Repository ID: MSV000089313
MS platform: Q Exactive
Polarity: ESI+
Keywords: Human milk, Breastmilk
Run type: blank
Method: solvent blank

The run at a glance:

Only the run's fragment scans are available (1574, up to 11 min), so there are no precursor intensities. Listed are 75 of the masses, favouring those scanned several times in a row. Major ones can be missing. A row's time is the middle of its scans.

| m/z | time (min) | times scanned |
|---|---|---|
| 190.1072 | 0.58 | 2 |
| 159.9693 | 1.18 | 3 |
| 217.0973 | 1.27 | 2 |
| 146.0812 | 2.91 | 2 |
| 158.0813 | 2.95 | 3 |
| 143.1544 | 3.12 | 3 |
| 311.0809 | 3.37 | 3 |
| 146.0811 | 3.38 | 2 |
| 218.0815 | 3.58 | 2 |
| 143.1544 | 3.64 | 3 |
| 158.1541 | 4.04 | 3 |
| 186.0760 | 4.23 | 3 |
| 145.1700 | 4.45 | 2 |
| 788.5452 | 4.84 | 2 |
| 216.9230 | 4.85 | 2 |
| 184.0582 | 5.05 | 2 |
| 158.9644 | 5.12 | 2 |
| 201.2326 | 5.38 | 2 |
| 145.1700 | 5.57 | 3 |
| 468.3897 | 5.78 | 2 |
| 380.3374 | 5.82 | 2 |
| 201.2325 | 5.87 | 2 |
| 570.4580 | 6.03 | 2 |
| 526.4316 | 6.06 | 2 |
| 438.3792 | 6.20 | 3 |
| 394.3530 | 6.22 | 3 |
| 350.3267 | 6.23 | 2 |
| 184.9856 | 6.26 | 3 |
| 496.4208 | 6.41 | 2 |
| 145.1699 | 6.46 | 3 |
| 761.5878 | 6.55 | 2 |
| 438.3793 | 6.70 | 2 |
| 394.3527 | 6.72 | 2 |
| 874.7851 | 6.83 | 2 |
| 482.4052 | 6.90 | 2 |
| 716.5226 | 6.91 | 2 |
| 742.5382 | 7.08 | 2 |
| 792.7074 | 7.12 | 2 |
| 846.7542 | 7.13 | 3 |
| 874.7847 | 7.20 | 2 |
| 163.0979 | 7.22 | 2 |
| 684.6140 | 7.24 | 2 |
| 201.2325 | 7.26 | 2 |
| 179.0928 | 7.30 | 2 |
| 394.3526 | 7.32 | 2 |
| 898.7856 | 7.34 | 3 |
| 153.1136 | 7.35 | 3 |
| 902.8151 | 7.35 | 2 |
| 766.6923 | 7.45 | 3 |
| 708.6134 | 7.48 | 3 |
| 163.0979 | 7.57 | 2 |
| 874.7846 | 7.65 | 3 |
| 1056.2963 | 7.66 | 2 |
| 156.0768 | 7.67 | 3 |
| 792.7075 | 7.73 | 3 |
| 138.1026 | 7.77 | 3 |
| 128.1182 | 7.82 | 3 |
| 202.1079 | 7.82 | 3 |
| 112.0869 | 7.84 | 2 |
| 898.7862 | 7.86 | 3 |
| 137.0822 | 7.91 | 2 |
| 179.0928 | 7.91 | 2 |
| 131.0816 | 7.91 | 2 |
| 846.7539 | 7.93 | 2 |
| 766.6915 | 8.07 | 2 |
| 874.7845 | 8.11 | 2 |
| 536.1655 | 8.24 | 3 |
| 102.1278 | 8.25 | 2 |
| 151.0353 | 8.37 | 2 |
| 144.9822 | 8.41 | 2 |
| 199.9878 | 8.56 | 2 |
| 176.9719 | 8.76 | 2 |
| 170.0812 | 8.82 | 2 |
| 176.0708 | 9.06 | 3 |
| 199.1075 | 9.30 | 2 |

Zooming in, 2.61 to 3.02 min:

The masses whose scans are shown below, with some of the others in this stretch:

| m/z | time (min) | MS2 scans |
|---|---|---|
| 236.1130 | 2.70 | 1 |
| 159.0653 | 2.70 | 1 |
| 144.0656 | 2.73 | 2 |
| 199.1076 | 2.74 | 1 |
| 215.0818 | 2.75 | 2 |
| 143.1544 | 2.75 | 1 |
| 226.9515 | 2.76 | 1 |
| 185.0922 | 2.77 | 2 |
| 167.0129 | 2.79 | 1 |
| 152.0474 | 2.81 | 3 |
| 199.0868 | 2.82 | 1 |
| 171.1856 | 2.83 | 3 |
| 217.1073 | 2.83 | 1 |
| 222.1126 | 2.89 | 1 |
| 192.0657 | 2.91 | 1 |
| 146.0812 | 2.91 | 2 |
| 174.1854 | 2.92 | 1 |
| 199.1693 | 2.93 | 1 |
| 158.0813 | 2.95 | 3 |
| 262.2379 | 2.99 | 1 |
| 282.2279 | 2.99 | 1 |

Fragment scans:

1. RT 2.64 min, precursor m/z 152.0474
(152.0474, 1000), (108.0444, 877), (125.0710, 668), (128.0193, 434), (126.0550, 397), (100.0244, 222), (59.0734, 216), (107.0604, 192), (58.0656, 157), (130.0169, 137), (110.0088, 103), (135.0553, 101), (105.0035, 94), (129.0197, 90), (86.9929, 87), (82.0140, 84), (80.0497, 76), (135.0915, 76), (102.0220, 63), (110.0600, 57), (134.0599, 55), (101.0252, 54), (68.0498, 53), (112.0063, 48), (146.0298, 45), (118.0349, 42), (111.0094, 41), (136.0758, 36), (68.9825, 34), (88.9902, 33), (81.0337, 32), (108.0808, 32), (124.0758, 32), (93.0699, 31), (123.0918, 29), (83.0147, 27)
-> Ion formula probably C6H11KNO+. Another ion of the same compound would help confirm this. Some main peaks are unassigned, so the spectrum may be mixed.

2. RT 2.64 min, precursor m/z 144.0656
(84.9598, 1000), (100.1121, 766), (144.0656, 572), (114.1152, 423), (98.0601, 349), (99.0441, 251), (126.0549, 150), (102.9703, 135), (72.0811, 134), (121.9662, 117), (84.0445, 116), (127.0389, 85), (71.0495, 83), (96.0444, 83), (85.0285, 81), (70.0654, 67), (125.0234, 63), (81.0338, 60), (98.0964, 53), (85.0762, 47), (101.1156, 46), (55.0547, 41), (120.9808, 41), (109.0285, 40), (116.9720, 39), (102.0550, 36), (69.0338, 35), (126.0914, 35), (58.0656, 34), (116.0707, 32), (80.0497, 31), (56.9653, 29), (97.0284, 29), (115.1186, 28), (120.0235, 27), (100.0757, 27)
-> Composition C6H10NO3+; not identified further. Some main peaks are unassigned, so the spectrum may be mixed.

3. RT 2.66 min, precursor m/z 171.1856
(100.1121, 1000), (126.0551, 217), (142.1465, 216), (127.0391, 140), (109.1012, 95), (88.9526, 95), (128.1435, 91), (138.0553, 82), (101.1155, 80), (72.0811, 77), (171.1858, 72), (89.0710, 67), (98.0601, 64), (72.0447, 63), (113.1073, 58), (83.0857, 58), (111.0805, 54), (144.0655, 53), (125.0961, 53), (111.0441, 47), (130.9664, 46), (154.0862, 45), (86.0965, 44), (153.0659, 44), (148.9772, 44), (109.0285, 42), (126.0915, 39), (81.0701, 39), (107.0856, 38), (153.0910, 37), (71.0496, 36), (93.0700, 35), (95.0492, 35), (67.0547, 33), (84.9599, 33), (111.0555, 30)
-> C10H23N2+; most likely C10H22N2 as [M+H]+. No structure assigned. (p = 0.90).
Peak assignments:
  72.0811: C4H10N+ (loss of C6H13N)
  83.0857: C6H11+ (loss of C4H12N2)
  86.0965: C5H12N+ (loss of C5H11N)
  100.1121: C6H14N+ (loss of C4H9N)
  113.1073: C6H13N2+ (loss of C4H10)
  128.1435: C8H18N+ (loss of C2H5N)
  171.1858: C10H23N2+ (precursor)

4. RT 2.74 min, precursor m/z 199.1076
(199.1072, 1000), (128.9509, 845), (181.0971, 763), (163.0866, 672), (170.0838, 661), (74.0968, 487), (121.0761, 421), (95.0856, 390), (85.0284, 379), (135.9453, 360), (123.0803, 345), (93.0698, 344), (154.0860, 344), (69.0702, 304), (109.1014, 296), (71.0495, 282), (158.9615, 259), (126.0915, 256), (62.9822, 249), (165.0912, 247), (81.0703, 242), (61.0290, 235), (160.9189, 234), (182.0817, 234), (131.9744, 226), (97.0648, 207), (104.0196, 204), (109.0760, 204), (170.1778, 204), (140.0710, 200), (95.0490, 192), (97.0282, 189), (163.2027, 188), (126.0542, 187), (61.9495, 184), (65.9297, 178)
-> Ion formula probably C9H15N2O3+. A better scan would help confirm this. (p = 0.80).
Peak assignments:
  61.0290: C2H5O2+ (loss of C7H10N2O)
  69.0702: C5H9+ (loss of C4H6N2O3)
  71.0495: C4H7O+ (loss of C5H8N2O2)
  74.0968: C4H12N+ (loss of C5H3NO3)
  81.0703: C6H9+ (loss of C3H6N2O3)
  85.0284: C4H5O2+ (loss of C5H10N2O)
  93.0698: C7H9+ (loss of C2H6N2O3)
  95.0490: C6H7O+ (loss of C3H8N2O2)
  95.0856: C7H11+ (loss of C2H4N2O3)
  97.0282: C5H5O2+ (loss of C4H10N2O)
  97.0648: C6H9O+ (loss of C3H6N2O2)
  109.0760: C6H9N2+ (loss of C3H6O3)
  109.1014: C8H13+ (loss of CH2N2O3)
  121.0761: C7H9N2+ (loss of C2H6O3)
  123.0803: C8H11O+ (loss of CH4N2O2)
  126.0542: C6H8NO2+ (loss of C3H7NO)
  126.0915: C7H12NO+ (loss of C2H3NO2)
  140.0710: C7H10NO2+ (loss of C2H5NO)
  154.0860: C8H12NO2+ (loss of CH3NO)
  163.0866: C9H11N2O+ (loss of 2 H2O)
  181.0971: C9H13N2O2+ (loss of H2O)
  182.0817: C9H12NO3+ (loss of NH3)
  199.1072: C9H15N2O3+ (precursor)

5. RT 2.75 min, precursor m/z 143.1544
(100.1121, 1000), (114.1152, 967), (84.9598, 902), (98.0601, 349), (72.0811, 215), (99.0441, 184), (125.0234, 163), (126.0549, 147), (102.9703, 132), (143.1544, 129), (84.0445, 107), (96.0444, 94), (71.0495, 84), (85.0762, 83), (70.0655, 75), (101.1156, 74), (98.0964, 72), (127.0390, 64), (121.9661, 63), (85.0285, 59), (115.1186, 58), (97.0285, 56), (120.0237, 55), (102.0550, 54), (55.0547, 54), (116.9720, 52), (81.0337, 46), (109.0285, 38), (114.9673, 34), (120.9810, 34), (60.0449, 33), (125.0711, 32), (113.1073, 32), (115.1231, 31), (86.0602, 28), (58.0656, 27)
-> C8H19N2+; most likely C8H18N2 as [M+H]+. No structure assigned. (p = 0.81).
Peak assignments:
  55.0547: C4H7+ (loss of C4H12N2)
  70.0655: C4H8N+ (loss of C4H11N)
  72.0811: C4H10N+ (loss of C4H9N)
  85.0762: C4H9N2+ (loss of C4H10)
  98.0964: C6H12N+ (loss of C2H7N)
  100.1121: C6H14N+ (loss of C2H5N)
  143.1544: C8H19N2+ (precursor)

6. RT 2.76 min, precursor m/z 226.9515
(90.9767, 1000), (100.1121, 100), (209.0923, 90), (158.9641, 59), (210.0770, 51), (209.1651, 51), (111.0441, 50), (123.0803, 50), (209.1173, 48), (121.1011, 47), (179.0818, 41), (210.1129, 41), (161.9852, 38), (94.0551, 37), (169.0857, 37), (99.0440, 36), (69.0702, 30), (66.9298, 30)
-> Reads as salt cluster ion. A better scan would help confirm this. (p = 0.95)

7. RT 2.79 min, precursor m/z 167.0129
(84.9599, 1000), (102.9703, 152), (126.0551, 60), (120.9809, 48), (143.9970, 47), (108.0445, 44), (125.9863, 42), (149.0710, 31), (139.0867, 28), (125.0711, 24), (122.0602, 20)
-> Likely calcium adduct ion: CaC5H7N2O2+. (p = 0.65)

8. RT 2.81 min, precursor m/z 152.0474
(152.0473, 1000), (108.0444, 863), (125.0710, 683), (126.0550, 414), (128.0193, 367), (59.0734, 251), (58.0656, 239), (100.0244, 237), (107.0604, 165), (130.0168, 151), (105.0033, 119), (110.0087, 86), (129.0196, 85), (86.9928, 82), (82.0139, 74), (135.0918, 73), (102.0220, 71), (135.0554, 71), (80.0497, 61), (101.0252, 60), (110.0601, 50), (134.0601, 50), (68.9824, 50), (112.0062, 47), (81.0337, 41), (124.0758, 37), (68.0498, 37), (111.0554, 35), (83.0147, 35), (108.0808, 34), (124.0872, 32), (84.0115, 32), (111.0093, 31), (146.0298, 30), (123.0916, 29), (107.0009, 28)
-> Ion formula probably C6H11KNO+. Another ion of the same compound would help confirm this. Some main peaks are unassigned, so the spectrum may be mixed.

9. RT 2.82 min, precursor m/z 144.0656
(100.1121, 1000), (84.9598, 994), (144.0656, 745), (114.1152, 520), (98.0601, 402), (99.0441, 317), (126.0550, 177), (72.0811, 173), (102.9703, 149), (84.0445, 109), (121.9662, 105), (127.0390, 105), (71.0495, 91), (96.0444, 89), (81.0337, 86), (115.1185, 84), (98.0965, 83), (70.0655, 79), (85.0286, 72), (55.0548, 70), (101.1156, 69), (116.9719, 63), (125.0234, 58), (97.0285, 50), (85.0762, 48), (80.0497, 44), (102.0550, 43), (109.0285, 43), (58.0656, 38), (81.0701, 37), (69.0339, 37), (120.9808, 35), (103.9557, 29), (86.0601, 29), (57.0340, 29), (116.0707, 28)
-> Composition C6H10NO3+; not identified further. Some main peaks are unassigned, so the spectrum may be mixed.

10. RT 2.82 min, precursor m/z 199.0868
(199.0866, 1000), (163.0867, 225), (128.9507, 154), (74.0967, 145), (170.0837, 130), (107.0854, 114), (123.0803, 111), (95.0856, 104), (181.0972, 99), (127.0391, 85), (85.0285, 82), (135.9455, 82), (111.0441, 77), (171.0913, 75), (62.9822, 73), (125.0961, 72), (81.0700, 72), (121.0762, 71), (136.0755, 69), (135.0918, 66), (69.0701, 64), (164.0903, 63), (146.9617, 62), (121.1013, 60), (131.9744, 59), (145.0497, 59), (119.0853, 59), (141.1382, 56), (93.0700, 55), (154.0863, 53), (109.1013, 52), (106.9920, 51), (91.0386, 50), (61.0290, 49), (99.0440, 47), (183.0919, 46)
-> Neutral losses: CO to 171.0913. By mass alone: 135.0918 C8H11N2+, 125.0961 C8H13O+, 123.0803 C8H11O+, 121.1013 C9H13+, 121.0762 C7H9N2+, 119.0853 C9H11+, 109.1013 C8H13+, 107.0854 C8H11+, 95.0856 C7H11+, 93.0700 C7H9+, 81.0700 C6H9+, 69.0701 C5H9+.

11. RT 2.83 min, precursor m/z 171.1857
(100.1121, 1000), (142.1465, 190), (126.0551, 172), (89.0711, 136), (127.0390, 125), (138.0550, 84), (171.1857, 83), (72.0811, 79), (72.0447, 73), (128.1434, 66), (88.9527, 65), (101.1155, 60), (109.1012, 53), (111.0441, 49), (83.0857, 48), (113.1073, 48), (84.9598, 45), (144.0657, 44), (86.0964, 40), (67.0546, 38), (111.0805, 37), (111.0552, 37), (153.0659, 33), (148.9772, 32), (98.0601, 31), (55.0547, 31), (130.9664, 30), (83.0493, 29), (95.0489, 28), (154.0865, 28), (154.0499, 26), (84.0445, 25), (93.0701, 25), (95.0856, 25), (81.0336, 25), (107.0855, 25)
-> C10H23N2+; most likely C10H22N2 as [M+H]+. No structure assigned. (p = 0.89).
Peak assignments:
  72.0811: C4H10N+ (loss of C6H13N)
  83.0857: C6H11+ (loss of C4H12N2)
  86.0964: C5H12N+ (loss of C5H11N)
  100.1121: C6H14N+ (loss of C4H9N)
  113.1073: C6H13N2+ (loss of C4H10)
  128.1434: C8H18N+ (loss of C2H5N)
  171.1857: C10H23N2+ (precursor)

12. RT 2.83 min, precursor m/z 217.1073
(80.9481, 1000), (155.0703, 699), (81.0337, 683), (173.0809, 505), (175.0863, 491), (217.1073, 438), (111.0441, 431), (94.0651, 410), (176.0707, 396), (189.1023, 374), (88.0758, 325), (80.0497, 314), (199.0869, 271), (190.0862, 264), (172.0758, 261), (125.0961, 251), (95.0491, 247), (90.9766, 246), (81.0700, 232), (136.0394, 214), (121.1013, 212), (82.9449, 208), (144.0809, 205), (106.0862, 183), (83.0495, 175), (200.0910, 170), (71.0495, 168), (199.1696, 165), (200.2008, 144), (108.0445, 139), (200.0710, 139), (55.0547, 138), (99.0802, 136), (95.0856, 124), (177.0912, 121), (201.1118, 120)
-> Ion formula probably C10H17O5+. A better scan would help confirm this. Some main peaks are unassigned, so the spectrum may be mixed.

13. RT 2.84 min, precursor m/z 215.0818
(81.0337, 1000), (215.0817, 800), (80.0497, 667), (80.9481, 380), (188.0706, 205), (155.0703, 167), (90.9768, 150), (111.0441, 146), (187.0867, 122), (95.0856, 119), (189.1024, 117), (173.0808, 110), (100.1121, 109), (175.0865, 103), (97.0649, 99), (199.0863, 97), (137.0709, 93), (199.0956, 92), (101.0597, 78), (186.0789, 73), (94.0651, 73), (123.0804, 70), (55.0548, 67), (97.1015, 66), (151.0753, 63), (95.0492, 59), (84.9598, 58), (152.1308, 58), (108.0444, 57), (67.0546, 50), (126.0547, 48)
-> Composition C12H11N2O2+; not identified further. A better scan would help confirm this. (p = 0.96).
Peak assignments:
  55.0548: C4H7+ (loss of C8H4N2O2)
  67.0546: C5H7+ (loss of C7H4N2O2)
  80.0497: C5H6N+ (loss of C7H5NO2)
  81.0337: C5H5O+ (loss of C7H6N2O)
  94.0651: C6H8N+ (loss of C6H3NO2)
  95.0492: C6H7O+ (loss of C6H4N2O)
  108.0444: C6H6NO+ (loss of C6H5NO)
  111.0441: C6H7O2+ (loss of C6H4N2)
  126.0547: C6H8NO2+ (loss of C6H3N)
  187.0867: C11H11N2O+ (loss of CO)
  188.0706: C11H10NO2+ (loss of HCN)
  215.0817: C12H11N2O2+ (precursor)

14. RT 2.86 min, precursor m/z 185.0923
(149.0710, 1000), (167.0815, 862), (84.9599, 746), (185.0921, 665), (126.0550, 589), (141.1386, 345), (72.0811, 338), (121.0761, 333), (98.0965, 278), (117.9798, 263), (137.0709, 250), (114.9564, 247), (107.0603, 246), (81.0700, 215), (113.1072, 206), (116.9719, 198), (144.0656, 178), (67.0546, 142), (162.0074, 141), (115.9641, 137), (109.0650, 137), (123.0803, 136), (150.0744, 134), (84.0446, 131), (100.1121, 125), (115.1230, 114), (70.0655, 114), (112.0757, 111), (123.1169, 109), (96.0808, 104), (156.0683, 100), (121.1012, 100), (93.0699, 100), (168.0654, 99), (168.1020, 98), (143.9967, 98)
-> C8H13N2O3+; most likely C8H12N2O3 as [M+H]+. No structure assigned. (p = 0.76).
Peak assignments:
  67.0546: C5H7+ (loss of C3H6N2O3)
  70.0655: C4H8N+ (loss of C4H5NO3)
  72.0811: C4H10N+ (loss of C4H3NO3)
  81.0700: C6H9+ (loss of C2H4N2O3)
  84.0446: C4H6NO+ (loss of C4H7NO2)
  93.0699: C7H9+ (loss of CH4N2O3)
  96.0808: C6H10N+ (loss of C2H3NO3)
  98.0965: C6H12N+ (loss of C2HNO3)
  107.0603: C6H7N2+ (loss of C2H6O3)
  109.0650: C7H9O+ (loss of CH4N2O2)
  112.0757: C6H10NO+ (loss of C2H3NO2)
  113.1072: C6H13N2+ (loss of C2O3)
  121.0761: C7H9N2+ (loss of CH2O2 + H2O)
  126.0550: C6H8NO2+ (loss of C2H5NO)
  137.0709: C7H9N2O+ (loss of CH4O2)
  144.0656: C6H10NO3+ (loss of C2H3N)
  149.0710: C8H9N2O+ (loss of 2 H2O)
  167.0815: C8H11N2O2+ (loss of H2O)
  168.0654: C8H10NO3+ (loss of NH3)
  185.0921: C8H13N2O3+ (precursor)
Candidates for C8H12N2O3 [M+H]+, with the chance of each:
  4-pyrazin-2-ylbutane-1,2,3-triol, OCC(O)C(O)Cc1cnccn1, p=0.17
  3-[3-(hydroxymethyl)pyrazin-2-yl]propane-1,2-diol, OCc1nccnc1CC(O)CO, p=0.03
  [5,6-bis(hydroxymethyl)-3-methylpyrazin-2-yl]methanol, Cc1nc(CO)c(CO)nc1CO, p=0.03
  something else, p=0.77

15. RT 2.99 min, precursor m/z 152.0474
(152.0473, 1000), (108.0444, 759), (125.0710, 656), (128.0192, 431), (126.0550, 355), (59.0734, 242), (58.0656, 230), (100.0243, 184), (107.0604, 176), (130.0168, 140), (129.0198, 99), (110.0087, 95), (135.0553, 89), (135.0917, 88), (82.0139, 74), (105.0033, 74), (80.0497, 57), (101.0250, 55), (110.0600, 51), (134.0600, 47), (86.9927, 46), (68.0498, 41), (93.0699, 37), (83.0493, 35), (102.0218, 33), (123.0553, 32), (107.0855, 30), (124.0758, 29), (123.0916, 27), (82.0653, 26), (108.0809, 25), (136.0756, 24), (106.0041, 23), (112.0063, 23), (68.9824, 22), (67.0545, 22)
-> Ion formula probably C6H11KNO+. Another ion of the same compound would help confirm this. Some main peaks are unassigned, so the spectrum may be mixed.

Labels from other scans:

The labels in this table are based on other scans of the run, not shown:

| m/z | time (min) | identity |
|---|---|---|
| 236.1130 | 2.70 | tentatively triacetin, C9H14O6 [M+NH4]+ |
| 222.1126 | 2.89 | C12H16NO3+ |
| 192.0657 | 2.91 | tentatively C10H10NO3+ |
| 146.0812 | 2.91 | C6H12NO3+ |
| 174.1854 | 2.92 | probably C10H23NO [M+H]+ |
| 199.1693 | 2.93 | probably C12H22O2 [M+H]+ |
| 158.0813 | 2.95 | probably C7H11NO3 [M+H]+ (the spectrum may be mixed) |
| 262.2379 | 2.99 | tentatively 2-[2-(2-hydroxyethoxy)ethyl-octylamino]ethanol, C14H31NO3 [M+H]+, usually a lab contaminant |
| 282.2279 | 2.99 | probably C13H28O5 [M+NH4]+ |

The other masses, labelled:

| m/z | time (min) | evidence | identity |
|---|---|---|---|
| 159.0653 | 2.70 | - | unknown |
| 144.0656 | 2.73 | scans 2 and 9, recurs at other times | probably C6H10NO3+ (the spectrum may be mixed) (perhaps background, or a peak's tail) |
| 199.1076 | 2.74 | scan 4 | tentatively C9H15N2O3+ |
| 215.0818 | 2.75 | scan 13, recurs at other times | probably C12H11N2O2+ (perhaps background, or a peak's tail) |
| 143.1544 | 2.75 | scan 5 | probably C8H18N2 [M+H]+ |
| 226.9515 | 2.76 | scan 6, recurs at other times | probably a salt cluster ion (perhaps background, or a peak's tail) |
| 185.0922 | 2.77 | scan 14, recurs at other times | probably C8H12N2O3 [M+H]+ (perhaps background, or a peak's tail) |
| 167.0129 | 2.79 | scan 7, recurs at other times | probably a calcium adduct ion (perhaps background, or a peak's tail) |
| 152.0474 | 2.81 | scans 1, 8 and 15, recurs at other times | tentatively C6H11KNO+ (the spectrum may be mixed) (perhaps background, or a peak's tail) |
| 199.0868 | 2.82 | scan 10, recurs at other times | unknown (perhaps background, or a peak's tail) |
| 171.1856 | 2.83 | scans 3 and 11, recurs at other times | probably C10H22N2 [M+H]+ (perhaps background, or a peak's tail) |
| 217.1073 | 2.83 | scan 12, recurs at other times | tentatively C10H17O5+ (the spectrum may be mixed) (perhaps background, or a peak's tail) |